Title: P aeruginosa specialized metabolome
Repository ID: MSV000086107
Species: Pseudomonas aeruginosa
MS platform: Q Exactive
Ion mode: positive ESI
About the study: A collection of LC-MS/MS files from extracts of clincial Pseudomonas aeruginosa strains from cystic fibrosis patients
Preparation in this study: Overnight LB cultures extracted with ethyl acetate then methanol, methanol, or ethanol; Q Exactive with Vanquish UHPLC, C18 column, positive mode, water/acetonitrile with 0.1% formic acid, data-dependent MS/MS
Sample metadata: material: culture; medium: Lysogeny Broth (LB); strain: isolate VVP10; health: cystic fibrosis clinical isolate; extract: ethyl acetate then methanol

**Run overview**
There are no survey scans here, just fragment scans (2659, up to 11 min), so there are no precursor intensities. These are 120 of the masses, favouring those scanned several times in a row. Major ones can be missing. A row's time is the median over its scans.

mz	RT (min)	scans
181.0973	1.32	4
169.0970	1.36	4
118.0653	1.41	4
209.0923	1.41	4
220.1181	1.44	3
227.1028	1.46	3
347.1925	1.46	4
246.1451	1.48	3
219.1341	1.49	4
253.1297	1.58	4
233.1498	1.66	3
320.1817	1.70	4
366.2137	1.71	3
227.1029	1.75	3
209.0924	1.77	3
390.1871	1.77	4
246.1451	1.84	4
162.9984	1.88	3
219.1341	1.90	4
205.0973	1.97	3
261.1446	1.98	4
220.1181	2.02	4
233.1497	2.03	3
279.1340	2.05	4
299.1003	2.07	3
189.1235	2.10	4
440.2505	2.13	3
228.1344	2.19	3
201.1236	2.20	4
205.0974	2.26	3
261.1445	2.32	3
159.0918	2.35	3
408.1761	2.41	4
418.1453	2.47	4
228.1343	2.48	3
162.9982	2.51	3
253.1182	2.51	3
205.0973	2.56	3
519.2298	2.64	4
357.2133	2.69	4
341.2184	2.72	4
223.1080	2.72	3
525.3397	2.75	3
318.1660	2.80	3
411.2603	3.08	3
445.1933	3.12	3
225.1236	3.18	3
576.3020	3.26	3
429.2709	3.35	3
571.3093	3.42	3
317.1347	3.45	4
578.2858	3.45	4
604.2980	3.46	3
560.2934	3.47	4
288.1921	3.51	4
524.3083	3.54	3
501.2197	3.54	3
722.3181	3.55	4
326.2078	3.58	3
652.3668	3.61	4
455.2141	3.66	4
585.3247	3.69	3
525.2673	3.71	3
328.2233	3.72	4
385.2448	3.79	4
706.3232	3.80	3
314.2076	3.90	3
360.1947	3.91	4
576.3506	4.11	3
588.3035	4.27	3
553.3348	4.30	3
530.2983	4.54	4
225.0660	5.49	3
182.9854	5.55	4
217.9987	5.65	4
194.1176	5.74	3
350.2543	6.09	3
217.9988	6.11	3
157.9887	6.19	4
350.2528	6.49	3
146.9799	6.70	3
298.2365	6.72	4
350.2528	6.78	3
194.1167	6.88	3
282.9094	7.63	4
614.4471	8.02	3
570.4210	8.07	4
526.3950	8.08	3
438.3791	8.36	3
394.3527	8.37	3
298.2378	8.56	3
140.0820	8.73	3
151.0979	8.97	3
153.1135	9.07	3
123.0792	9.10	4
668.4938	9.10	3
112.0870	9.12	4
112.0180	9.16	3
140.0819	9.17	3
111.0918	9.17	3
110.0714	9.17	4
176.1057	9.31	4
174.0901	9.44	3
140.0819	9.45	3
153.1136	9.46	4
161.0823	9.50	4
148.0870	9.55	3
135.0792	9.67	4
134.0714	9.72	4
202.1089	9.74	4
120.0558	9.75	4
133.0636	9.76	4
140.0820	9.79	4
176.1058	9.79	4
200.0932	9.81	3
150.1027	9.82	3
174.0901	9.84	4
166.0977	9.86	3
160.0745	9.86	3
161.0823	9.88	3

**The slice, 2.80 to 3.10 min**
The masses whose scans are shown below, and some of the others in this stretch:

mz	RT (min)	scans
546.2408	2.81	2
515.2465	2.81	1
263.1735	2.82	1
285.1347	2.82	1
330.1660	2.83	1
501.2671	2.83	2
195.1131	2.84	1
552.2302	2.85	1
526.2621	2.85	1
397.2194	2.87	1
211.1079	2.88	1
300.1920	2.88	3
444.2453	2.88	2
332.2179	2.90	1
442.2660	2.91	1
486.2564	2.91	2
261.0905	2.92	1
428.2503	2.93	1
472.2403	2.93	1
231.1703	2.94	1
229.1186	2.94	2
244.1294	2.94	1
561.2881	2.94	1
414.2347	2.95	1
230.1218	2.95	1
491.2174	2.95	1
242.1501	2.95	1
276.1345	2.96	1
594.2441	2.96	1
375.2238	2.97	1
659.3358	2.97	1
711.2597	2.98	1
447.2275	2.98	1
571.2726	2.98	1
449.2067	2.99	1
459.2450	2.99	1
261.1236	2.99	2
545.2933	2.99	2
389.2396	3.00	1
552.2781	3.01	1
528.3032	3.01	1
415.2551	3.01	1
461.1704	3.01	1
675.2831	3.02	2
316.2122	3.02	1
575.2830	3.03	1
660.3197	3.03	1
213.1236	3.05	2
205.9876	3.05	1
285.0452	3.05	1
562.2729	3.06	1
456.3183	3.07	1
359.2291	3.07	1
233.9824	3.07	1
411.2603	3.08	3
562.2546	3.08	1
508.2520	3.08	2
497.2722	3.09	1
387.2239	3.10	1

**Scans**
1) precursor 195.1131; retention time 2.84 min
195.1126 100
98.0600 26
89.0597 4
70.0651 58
[M+H]+ of C10H14N2O2; a weak lead is O=C1C2CCCN2C(=O)C2CCCN12 or something close to it. Confidence 0.68.
Peak assignments:
- m/z 70.0651 C4H8N+
- m/z 98.0600 C5H8NO+ (loss of C5H7NO)
- m/z 195.1126 C10H15N2O2+ precursor

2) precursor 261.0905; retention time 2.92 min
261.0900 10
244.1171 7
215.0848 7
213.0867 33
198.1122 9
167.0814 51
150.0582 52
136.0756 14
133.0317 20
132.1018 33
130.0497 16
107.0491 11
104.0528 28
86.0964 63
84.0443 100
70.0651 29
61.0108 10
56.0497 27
[M+H]+ of C10H16N2O4S. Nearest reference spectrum PyroGlu-Met, CSCCC(NC(=O)C1CCC(=O)N1)C(=O)O; the fit is partial, so an isomer is as likely.
Peak assignments:
- m/z 84.0443 C4H6NO+
- m/z 86.0964 C5H12N+
- m/z 104.0528 C4H10NS+
- m/z 130.0497 C5H8NO3+
- m/z 132.1018 C6H14NO2+
- m/z 133.0317 C5H9O2S+
- m/z 150.0582 C5H12NO2S+
- m/z 167.0814 C8H11N2O2+ (loss of C2H6O2S)
- m/z 198.1122 C10H16NO3+ (loss of HNOS)
- m/z 213.0867 C9H13N2O4+ (loss of CH4S)
- m/z 215.0848 C9H15N2O2S+ (loss of CH2O2)
- m/z 261.0900 C10H17N2O4S+ precursor

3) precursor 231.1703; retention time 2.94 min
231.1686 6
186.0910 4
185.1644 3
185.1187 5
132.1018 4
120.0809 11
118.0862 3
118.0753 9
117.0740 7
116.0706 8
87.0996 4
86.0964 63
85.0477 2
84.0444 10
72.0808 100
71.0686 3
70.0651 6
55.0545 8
Level 3: C11H22N2O3 | [M+H]+ | ValylIsoleucine or isomer | CCC(C)C(NC(=O)C(N)C(C)C)C(=O)O. (Carboxylic acids and derivatives).
Peak assignments:
- m/z 55.0545 C4H7+
- m/z 70.0651 C4H8N+
- m/z 72.0808 C4H10N+
- m/z 86.0964 C5H12N+
- m/z 116.0706 C5H10NO2+
- m/z 132.1018 C6H14NO2+ (loss of C5H9NO)
- m/z 185.1644 C10H21N2O+ (loss of CH2O2)
- m/z 231.1686 C11H23N2O3+ precursor

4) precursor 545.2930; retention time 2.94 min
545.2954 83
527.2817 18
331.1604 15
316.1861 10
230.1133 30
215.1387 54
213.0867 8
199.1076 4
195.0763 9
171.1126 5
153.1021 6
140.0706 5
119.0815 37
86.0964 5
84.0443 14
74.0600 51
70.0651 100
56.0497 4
Ion C23H41N6O9+, likely [M+H]+ of C23H40N6O9; structure open. Confidence 0.96. Class: Polypeptides.
Peak assignments:
- m/z 56.0497 C3H6N+
- m/z 70.0651 C4H8N+
- m/z 74.0600 C3H8NO+
- m/z 84.0443 C4H6NO+
- m/z 86.0964 C5H12N+
- m/z 119.0815 C4H11N2O2+
- m/z 140.0706 C7H10NO2+
- m/z 153.1021 C8H13N2O+
- m/z 171.1126 C8H15N2O2+
- m/z 195.0763 C9H11N2O3+
- m/z 199.1076 C9H15N2O3+
- m/z 213.0867 C9H13N2O4+
- m/z 215.1387 C10H19N2O3+
- m/z 230.1133 C9H16N3O4+
- m/z 316.1861 C14H26N3O5+
- m/z 331.1604 C13H23N4O6+
- m/z 527.2817 C23H39N6O8+ (loss of H2O)
- m/z 545.2954 C23H41N6O9+ precursor

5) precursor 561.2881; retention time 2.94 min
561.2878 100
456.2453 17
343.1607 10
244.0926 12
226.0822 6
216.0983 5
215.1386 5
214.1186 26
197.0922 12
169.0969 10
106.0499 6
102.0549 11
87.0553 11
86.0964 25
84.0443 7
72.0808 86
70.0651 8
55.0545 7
Ion C23H41N6O10+, likely [M+H]+ of C23H40N6O10; structure open. Confidence 0.98. Class: Carboxylic acids and derivatives.
Peak assignments:
- m/z 55.0545 C4H7+
- m/z 70.0651 C4H8N+
- m/z 72.0808 C4H10N+
- m/z 84.0443 C4H6NO+
- m/z 86.0964 C5H12N+
- m/z 87.0553 C3H7N2O+
- m/z 102.0549 C4H8NO2+
- m/z 106.0499 C3H8NO3+
- m/z 169.0969 C8H13N2O2+
- m/z 197.0922 C9H13N2O3+
- m/z 214.1186 C9H16N3O3+
- m/z 215.1386 C10H19N2O3+
- m/z 216.0983 C8H14N3O4+
- m/z 226.0822 C9H12N3O4+
- m/z 244.0926 C9H14N3O5+
- m/z 456.2453 C20H34N5O7+
- m/z 561.2878 C23H41N6O10+ precursor

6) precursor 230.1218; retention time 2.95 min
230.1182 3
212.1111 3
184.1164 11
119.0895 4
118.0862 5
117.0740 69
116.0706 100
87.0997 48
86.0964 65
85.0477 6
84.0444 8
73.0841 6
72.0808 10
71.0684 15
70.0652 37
Ion C10H17N2O4+, likely [M+H]+ of C10H16N2O4; structure open. Confidence 0.84. Class: Carboxylic acids and derivatives. The selected precursor is its M+1 isotope peak.

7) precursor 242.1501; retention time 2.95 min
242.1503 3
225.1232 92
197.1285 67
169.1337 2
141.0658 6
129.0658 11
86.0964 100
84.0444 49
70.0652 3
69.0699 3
[M+H]+ of C11H19N3O3; a weak lead is CC(C)CC1NC(=O)C(CCC(N)=O)NC1=O or something close to it. Confidence 0.64. Class: Carboxylic acids and derivatives.
Peak assignments:
- m/z 84.0444 C4H6NO+
- m/z 86.0964 C5H12N+
- m/z 129.0658 C5H9N2O2+
- m/z 141.0658 C6H9N2O2+
- m/z 197.1285 C10H17N2O2+ (loss of CH3NO)
- m/z 225.1232 C11H17N2O3+ (loss of NH3)
- m/z 242.1503 C11H20N3O3+ precursor

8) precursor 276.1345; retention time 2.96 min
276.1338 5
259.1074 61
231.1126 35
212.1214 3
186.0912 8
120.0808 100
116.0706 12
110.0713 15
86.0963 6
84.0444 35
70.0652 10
Composition C14H18N3O3+; not identified further. Confidence 1.00. Class: Carboxylic acids and derivatives.
Peak assignments:
- m/z 70.0652 C4H8N+
- m/z 84.0444 C4H6NO+
- m/z 86.0963 C5H12N+
- m/z 110.0713 C5H8N3+
- m/z 116.0706 C5H10NO2+
- m/z 120.0808 C8H10N+
- m/z 186.0912 C12H12NO+ (loss of C2H6N2O2)
- m/z 231.1126 C13H15N2O2+ (loss of CH3NO)
- m/z 259.1074 C14H15N2O3+ (loss of NH3)
- m/z 276.1338 C14H18N3O3+ precursor

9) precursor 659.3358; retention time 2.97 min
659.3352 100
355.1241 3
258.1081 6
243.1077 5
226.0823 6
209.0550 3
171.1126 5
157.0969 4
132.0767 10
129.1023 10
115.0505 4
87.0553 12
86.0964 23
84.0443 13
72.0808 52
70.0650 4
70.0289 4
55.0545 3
Ion C27H47N8O11+, likely [M+H]+ of C27H46N8O11; structure open. Confidence 0.92. Class: Polypeptides.
Peak assignments:
- m/z 55.0545 C4H7+
- m/z 70.0289 C3H4NO+
- m/z 70.0650 C4H8N+
- m/z 72.0808 C4H10N+
- m/z 84.0443 C4H6NO+
- m/z 86.0964 C5H12N+
- m/z 87.0553 C3H7N2O+
- m/z 115.0505 C4H7N2O2+
- m/z 129.1023 C6H13N2O+
- m/z 132.0767 C4H10N3O2+
- m/z 157.0969 C7H13N2O2+
- m/z 171.1126 C8H15N2O2+
- m/z 209.0550 C9H9N2O4+
- m/z 226.0823 C9H12N3O4+
- m/z 258.1081 C10H16N3O5+
- m/z 659.3352 C27H47N8O11+ precursor

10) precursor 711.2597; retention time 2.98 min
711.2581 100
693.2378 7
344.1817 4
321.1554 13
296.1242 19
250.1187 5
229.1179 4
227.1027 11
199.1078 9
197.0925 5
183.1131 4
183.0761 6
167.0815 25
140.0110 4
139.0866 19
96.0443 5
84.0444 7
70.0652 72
Low-mass fragments fit 167.0815 C8H11N2O2+, 139.0866 C7H11N2O+, 96.0443 C5H6NO+, 84.0444 C4H6NO+, 70.0652 C4H8N+. Candidate ion formulas, none certain: C27H43N4O18+ 0.27.

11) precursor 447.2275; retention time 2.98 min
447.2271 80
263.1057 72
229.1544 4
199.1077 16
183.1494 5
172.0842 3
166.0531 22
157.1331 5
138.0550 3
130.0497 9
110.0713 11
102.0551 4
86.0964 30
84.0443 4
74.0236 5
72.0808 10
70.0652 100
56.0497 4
Ion C19H35N4O6S+, likely [M+H]+ of C19H34N4O6S; structure open. Confidence 0.99. Class: Polypeptides.
Peak assignments:
- m/z 56.0497 C3H6N+
- m/z 70.0652 C4H8N+
- m/z 72.0808 C4H10N+
- m/z 74.0236 C2H4NO2+
- m/z 84.0443 C4H6NO+
- m/z 86.0964 C5H12N+
- m/z 102.0551 C4H8NO2+
- m/z 110.0713 C5H8N3+
- m/z 130.0497 C5H8NO3+
- m/z 157.1331 C8H17N2O+
- m/z 166.0531 C5H12NO3S+
- m/z 183.1494 C10H19N2O+
- m/z 199.1077 C9H15N2O3+
- m/z 263.1057 C10H19N2O4S+
- m/z 447.2271 C19H35N4O6S+ precursor

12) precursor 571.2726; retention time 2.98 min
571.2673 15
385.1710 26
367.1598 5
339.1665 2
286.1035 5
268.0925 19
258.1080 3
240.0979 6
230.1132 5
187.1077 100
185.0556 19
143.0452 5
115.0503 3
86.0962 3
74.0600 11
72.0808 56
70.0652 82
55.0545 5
Best ion formula, uncertain: C24H39N6O10+. Confidence 0.64.
Peak assignments:
- m/z 55.0545 C4H7+
- m/z 70.0652 C4H8N+
- m/z 72.0808 C4H10N+
- m/z 74.0600 C3H8NO+
- m/z 143.0452 C5H7N2O3+
- m/z 185.0556 C7H9N2O4+
- m/z 187.1077 C8H15N2O3+
- m/z 230.1132 C9H16N3O4+
- m/z 240.0979 C10H14N3O4+
- m/z 268.0925 C11H14N3O5+
- m/z 286.1035 C11H16N3O6+
- m/z 385.1710 C16H25N4O7+
- m/z 571.2673 C24H39N6O10+ precursor

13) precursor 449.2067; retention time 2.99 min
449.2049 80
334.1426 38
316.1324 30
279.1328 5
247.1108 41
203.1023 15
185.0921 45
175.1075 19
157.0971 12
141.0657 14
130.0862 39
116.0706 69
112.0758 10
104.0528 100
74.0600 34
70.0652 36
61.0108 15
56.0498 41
[M+H]+ of C18H32N4O7S; a weak lead is CSCCC(NC(=O)C(NC(=O)C(N)C(C)O)C(C)O)C(=O)N1CCCC1C(=O)O or something close to it. Confidence 0.55. Class: Carboxylic acids and derivatives.
Peak assignments:
- m/z 56.0498 C3H6N+
- m/z 61.0108 C2H5S+
- m/z 70.0652 C4H8N+
- m/z 74.0600 C3H8NO+
- m/z 104.0528 C4H10NS+
- m/z 112.0758 C6H10NO+
- m/z 116.0706 C5H10NO2+
- m/z 130.0862 C6H12NO2+
- m/z 141.0657 C6H9N2O2+
- m/z 157.0971 C7H13N2O2+
- m/z 175.1075 C7H15N2O3+
- m/z 185.0921 C8H13N2O3+
- m/z 203.1023 C8H15N2O4+
- m/z 247.1108 C10H19N2O3S+
- m/z 279.1328 C14H19N2O4+
- m/z 316.1324 C13H22N3O4S+
- m/z 334.1426 C13H24N3O5S+
- m/z 449.2049 C18H33N4O7S+ precursor

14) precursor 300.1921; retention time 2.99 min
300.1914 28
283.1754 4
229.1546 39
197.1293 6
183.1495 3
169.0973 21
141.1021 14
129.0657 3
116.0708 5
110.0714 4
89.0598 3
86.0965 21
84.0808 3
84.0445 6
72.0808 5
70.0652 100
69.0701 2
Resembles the [M+H]+ spectrum of diprotin A (CCC(C)C(N)C(=O)N1CCCC1C(=O)NC(C(=O)O)C(C)CC, m/z 342.2387); the precursor differs by -C3H6. 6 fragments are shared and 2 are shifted. Ion C14H26N3O4+, neutral C14H25N3O4. The scaffold is a hypothesis.
Peak assignments:
- m/z 69.0701 C5H9+
- m/z 70.0652 C4H8N+
- m/z 86.0965 C5H12N+
- m/z 116.0708 C5H10NO2+
- m/z 141.1021 C7H13N2O+
- m/z 169.0973 C8H13N2O2+
- m/z 183.1495 C10H19N2O+
- m/z 229.1546 C11H21N2O3+ (loss of C3H5NO)
- m/z 300.1914 C14H26N3O4+ precursor

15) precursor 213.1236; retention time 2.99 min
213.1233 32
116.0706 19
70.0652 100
Ion C10H17N2O3+, likely [M+H]+ of C10H16N2O3; structure open. Confidence 0.91.
Peak assignments:
- m/z 70.0652 C4H8N+
- m/z 116.0706 C5H10NO2+ (loss of C5H7NO)
- m/z 213.1233 C10H17N2O3+ precursor

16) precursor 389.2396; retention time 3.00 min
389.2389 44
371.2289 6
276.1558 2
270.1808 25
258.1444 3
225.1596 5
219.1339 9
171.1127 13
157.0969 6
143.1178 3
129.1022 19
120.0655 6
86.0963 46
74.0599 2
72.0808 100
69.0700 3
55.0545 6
Ion C17H33N4O6+, likely [M+H]+ of C17H32N4O6; structure open. Confidence 0.99. Class: Polypeptides.
Chance of each structure for C17H32N4O6 [M+H]+:
- 0.13 CCC(C)C(NC(=O)CN)C(=O)NC(C(=O)NC(C(=O)O)C(C)O)C(C)C (in silico)
- 0.87 not listed
Peak assignments:
- m/z 55.0545 C4H7+
- m/z 72.0808 C4H10N+
- m/z 86.0963 C5H12N+
- m/z 120.0655 C4H10NO3+
- m/z 129.1022 C6H13N2O+
- m/z 157.0969 C7H13N2O2+
- m/z 171.1127 C8H15N2O2+
- m/z 219.1339 C9H19N2O4+
- m/z 225.1596 C12H21N2O2+
- m/z 270.1808 C13H24N3O3+
- m/z 371.2289 C17H31N4O5+ (loss of H2O)
- m/z 389.2389 C17H33N4O6+ precursor

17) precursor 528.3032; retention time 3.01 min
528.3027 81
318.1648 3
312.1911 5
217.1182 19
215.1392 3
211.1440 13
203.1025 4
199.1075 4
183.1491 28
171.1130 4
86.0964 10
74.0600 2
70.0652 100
Ion C24H42N5O8+, likely [M+H]+ of C24H41N5O8; structure open. Confidence 0.99. Class: Polypeptides.
Peak assignments:
- m/z 70.0652 C4H8N+
- m/z 86.0964 C5H12N+
- m/z 171.1130 C8H15N2O2+
- m/z 183.1491 C10H19N2O+
- m/z 211.1440 C11H19N2O2+
- m/z 217.1182 C9H17N2O4+
- m/z 312.1911 C15H26N3O4+
- m/z 528.3027 C24H42N5O8+ precursor

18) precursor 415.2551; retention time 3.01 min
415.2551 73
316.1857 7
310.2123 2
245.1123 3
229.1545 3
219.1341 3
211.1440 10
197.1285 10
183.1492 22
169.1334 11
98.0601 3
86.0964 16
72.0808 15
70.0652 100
Ion C19H35N4O6+, likely [M+H]+ of C19H34N4O6; structure open. Confidence 1.00. Class: Polypeptides.
Chance of each structure for C19H34N4O6 [M+H]+:
- 0.08 CC(C)CC(NC(=O)C1CCCN1C(=O)C(N)C(C)C)C(=O)NC(CO)C(=O)O (in silico)
- 0.06 CCC(C)C(NC(=O)C1CCCN1C(=O)C(N)C(C)C)C(=O)NC(CO)C(=O)O (in silico)
- 0.86 not listed
Peak assignments:
- m/z 70.0652 C4H8N+
- m/z 72.0808 C4H10N+
- m/z 86.0964 C5H12N+
- m/z 169.1334 C9H17N2O+
- m/z 183.1492 C10H19N2O+
- m/z 197.1285 C10H17N2O2+
- m/z 211.1440 C11H19N2O2+
- m/z 316.1857 C14H26N3O5+ (loss of C5H9NO)
- m/z 415.2551 C19H35N4O6+ precursor

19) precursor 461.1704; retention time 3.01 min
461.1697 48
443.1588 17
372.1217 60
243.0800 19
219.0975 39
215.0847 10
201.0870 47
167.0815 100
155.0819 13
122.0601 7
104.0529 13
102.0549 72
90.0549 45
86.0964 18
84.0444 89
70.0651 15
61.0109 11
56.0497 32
Ion C18H29N4O8S+, likely [M+H]+ of C18H28N4O8S; structure open. Confidence 0.94. Class: Polypeptides.
Chance of each structure:
- 0.17 CSCCC(NC(=O)C1CCC(=O)N1)C(=O)NC(CCC(=O)O)C(=O)NC(C)C(=O)O as [M+H]+ (in silico)
- 0.03 CSCCC(NC(=O)C(N)CCC(=O)O)C(=O)NC(CCC(=O)O)C(=O)NC(C)C(=O)O as [M+H-H2O]+ (in silico)
- 0.80 not listed
Peak assignments:
- m/z 56.0497 C3H6N+
- m/z 61.0109 C2H5S+
- m/z 70.0651 C4H8N+
- m/z 84.0444 C4H6NO+
- m/z 86.0964 C5H12N+
- m/z 90.0549 C3H8NO2+
- m/z 102.0549 C4H8NO2+
- m/z 104.0529 C4H10NS+
- m/z 122.0601 C7H8NO+
- m/z 155.0819 C7H11N2O2+
- m/z 167.0815 C8H11N2O2+
- m/z 201.0870 C8H13N2O4+
- m/z 219.0975 C8H15N2O5+
- m/z 372.1217 C15H22N3O6S+ (loss of C3H7NO2)
- m/z 443.1588 C18H27N4O7S+ (loss of H2O)
- m/z 461.1697 C18H29N4O8S+ precursor

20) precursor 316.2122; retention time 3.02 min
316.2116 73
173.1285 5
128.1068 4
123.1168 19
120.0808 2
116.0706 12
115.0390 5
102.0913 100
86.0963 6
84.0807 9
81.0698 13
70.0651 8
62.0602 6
Ion C16H30NO5+, likely [M+H]+ of C16H29NO5; structure open. Confidence 0.96. Class: Fatty Acyls.
Chance of each structure for C16H29NO5 [M+H]+:
- 0.10 COC(=O)CCC(=O)OCCN1C(C)(C)CC(O)CC1(C)C
- 0.04 CC1(C)CC(OC(=O)CCCC(=O)O)CC(C)(C)N1CCO (in silico)
- 0.04 COC(=O)CCC(=O)OC1CC(C)(C)N(CCO)C(C)(C)C1 (in silico)
- 0.82 not listed
Peak assignments:
- m/z 62.0602 C2H8NO+
- m/z 70.0651 C4H8N+
- m/z 81.0698 C6H9+
- m/z 84.0807 C5H10N+
- m/z 86.0963 C5H12N+
- m/z 102.0913 C5H12NO+
- m/z 115.0390 C5H7O3+
- m/z 116.0706 C5H10NO2+
- m/z 123.1168 C9H15+
- m/z 128.1068 C7H14NO+
- m/z 316.2116 C16H30NO5+ precursor

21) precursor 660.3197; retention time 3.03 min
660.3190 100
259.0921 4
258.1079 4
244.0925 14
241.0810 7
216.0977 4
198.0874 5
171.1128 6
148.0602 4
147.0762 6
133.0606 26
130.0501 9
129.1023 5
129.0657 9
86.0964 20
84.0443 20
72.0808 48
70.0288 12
Composition C27H46N7O12+; not identified further. Confidence 0.96.
Peak assignments:
- m/z 70.0288 C3H4NO+
- m/z 72.0808 C4H10N+
- m/z 84.0443 C4H6NO+
- m/z 86.0964 C5H12N+
- m/z 129.0657 C5H9N2O2+
- m/z 129.1023 C6H13N2O+
- m/z 130.0501 C5H8NO3+
- m/z 133.0606 C4H9N2O3+
- m/z 147.0762 C5H11N2O3+
- m/z 148.0602 C5H10NO4+
- m/z 171.1128 C8H15N2O2+
- m/z 198.0874 C8H12N3O3+
- m/z 216.0977 C8H14N3O4+
- m/z 241.0810 C10H13N2O5+
- m/z 244.0925 C9H14N3O5+
- m/z 258.1079 C10H16N3O5+
- m/z 259.0921 C10H15N2O6+
- m/z 660.3190 C27H46N7O12+ precursor

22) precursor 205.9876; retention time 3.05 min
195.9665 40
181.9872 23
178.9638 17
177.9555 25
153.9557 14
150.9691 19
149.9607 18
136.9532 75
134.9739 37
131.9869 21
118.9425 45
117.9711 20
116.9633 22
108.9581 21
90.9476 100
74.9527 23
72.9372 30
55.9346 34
Likely inorganic or metal-containing ion. Confidence 0.80.

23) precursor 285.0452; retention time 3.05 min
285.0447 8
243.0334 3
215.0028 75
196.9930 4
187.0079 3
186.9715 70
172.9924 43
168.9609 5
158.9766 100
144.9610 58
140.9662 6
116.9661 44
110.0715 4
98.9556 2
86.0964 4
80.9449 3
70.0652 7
Reads as calcium adduct ion (CaC11H16NO3Cl+). Confidence 0.77.

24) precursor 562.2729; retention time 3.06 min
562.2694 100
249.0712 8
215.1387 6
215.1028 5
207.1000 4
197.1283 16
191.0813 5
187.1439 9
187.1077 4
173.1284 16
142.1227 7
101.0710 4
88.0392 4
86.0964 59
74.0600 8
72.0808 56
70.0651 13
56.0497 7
Ion C23H40N5O11+, likely [M+H]+ of C23H39N5O11; structure open. Confidence 0.97. Class: Carboxylic acids and derivatives.
Chance of each structure for C23H39N5O11 [M+H]+:
- 0.17 CCC(C)C(N)C(=O)NC(C(=O)NC(C(=O)NC(CC(=O)O)C(=O)NC(CC(=O)O)C(=O)O)C(C)C)C(C)O (in silico)
- 0.83 not listed
Peak assignments:
- m/z 56.0497 C3H6N+
- m/z 70.0651 C4H8N+
- m/z 72.0808 C4H10N+
- m/z 74.0600 C3H8NO+
- m/z 86.0964 C5H12N+
- m/z 88.0392 C3H6NO2+
- m/z 101.0710 C4H9N2O+
- m/z 142.1227 C8H16NO+
- m/z 173.1284 C8H17N2O2+
- m/z 187.1077 C8H15N2O3+
- m/z 187.1439 C9H19N2O2+
- m/z 191.0813 C10H11N2O2+
- m/z 197.1283 C10H17N2O2+
- m/z 215.1028 C9H15N2O4+
- m/z 215.1387 C10H19N2O3+
- m/z 249.0712 C8H13N2O7+
- m/z 562.2694 C23H40N5O11+ precursor

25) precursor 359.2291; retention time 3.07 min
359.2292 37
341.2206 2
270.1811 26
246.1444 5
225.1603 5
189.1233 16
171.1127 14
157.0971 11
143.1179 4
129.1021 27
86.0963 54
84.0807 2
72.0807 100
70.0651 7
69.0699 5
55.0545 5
Ion C16H31N4O5+, likely [M+H]+ of C16H30N4O5; structure open. Confidence 1.00. Class: Polypeptides.
Chance of each structure for C16H30N4O5 [M+H]+:
- 0.15 CCC(C)C(N)C(=O)NCC(=O)NC(C(=O)NC(C)C(=O)O)C(C)C (in silico)
- 0.03 CC(C)CC(N)C(=O)NCC(=O)NC(C(=O)NC(C)C(=O)O)C(C)C (in silico)
- 0.82 not listed
Peak assignments:
- m/z 55.0545 C4H7+
- m/z 69.0699 C5H9+
- m/z 70.0651 C4H8N+
- m/z 72.0807 C4H10N+
- m/z 86.0963 C5H12N+
- m/z 129.1021 C6H13N2O+
- m/z 157.0971 C7H13N2O2+
- m/z 171.1127 C8H15N2O2+
- m/z 189.1233 C8H17N2O3+
- m/z 225.1603 C12H21N2O2+
- m/z 246.1444 C10H20N3O4+
- m/z 270.1811 C13H24N3O3+ (loss of C3H7NO2)
- m/z 359.2292 C16H31N4O5+ precursor

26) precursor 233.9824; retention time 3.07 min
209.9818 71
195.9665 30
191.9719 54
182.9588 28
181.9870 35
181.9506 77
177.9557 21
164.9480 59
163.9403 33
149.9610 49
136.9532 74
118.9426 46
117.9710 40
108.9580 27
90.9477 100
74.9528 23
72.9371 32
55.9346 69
Likely inorganic or metal-containing ion. Confidence 0.80.

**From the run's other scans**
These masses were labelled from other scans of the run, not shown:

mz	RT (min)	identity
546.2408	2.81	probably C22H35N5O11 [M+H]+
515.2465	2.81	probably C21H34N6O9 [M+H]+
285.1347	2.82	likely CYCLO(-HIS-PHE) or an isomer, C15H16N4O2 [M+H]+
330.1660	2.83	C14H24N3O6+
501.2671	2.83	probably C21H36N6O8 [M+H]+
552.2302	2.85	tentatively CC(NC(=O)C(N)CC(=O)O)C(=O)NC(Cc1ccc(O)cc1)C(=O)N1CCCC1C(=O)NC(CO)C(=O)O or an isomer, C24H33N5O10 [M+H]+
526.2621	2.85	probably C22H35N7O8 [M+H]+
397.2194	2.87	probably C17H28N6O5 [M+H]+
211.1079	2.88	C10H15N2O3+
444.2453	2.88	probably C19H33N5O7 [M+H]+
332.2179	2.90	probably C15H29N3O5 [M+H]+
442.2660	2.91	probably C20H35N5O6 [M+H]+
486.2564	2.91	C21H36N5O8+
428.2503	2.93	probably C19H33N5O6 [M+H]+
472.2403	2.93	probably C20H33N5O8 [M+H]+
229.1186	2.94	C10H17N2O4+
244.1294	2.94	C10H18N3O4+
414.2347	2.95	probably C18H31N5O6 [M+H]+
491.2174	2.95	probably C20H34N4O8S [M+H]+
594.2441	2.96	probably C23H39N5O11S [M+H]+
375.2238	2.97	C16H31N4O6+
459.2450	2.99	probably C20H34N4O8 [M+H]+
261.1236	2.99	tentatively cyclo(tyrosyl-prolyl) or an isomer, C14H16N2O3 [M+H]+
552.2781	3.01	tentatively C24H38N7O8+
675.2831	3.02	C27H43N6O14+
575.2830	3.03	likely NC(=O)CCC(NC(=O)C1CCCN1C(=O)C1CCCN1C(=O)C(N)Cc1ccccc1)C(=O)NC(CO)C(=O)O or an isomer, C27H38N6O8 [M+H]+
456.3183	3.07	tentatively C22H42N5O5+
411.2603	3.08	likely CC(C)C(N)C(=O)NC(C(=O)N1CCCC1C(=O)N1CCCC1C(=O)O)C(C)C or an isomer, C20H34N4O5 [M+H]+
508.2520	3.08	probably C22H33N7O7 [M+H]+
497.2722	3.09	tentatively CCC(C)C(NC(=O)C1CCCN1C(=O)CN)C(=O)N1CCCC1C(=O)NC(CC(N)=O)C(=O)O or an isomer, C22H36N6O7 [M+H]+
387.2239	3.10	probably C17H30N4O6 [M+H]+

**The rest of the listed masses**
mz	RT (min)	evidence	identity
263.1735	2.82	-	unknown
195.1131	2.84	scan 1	tentatively O=C1C2CCCN2C(=O)C2CCCN12 or an isomer, C10H14N2O2 [M+H]+
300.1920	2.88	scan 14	probably C14H25N3O4 [M+H]+
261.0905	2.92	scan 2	tentatively PyroGlu-Met or an isomer, C10H16N2O4S [M+H]+
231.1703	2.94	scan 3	tentatively ValylIsoleucine or an isomer, C11H22N2O3 [M+H]+
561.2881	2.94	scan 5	probably C23H40N6O10 [M+H]+
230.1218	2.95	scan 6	perhaps an isotope peak of C10H17N2O4+
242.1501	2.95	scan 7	tentatively CC(C)CC1NC(=O)C(CCC(N)=O)NC1=O or an isomer, C11H19N3O3 [M+H]+
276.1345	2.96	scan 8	C14H18N3O3+
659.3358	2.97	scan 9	probably C27H46N8O11 [M+H]+
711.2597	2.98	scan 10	unknown
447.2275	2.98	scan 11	probably C19H34N4O6S [M+H]+
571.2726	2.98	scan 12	tentatively C24H39N6O10+
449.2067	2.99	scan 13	tentatively CSCCC(NC(=O)C(NC(=O)C(N)C(C)O)C(C)O)C(=O)N1CCCC1C(=O)O or an isomer, C18H32N4O7S [M+H]+
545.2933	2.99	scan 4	probably C23H40N6O9 [M+H]+
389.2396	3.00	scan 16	probably C17H32N4O6 [M+H]+
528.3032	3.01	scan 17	probably C24H41N5O8 [M+H]+
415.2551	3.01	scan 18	probably C19H34N4O6 [M+H]+
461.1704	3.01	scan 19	probably C18H28N4O8S [M+H]+
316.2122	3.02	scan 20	probably C16H29NO5 [M+H]+
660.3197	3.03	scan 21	C27H46N7O12+
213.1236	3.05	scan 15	probably C10H16N2O3 [M+H]+
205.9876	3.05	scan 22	probably an inorganic or metal-containing ion
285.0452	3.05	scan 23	probably a calcium adduct ion
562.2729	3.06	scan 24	probably C23H39N5O11 [M+H]+
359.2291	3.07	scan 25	probably C16H30N4O5 [M+H]+
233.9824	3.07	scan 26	probably an inorganic or metal-containing ion
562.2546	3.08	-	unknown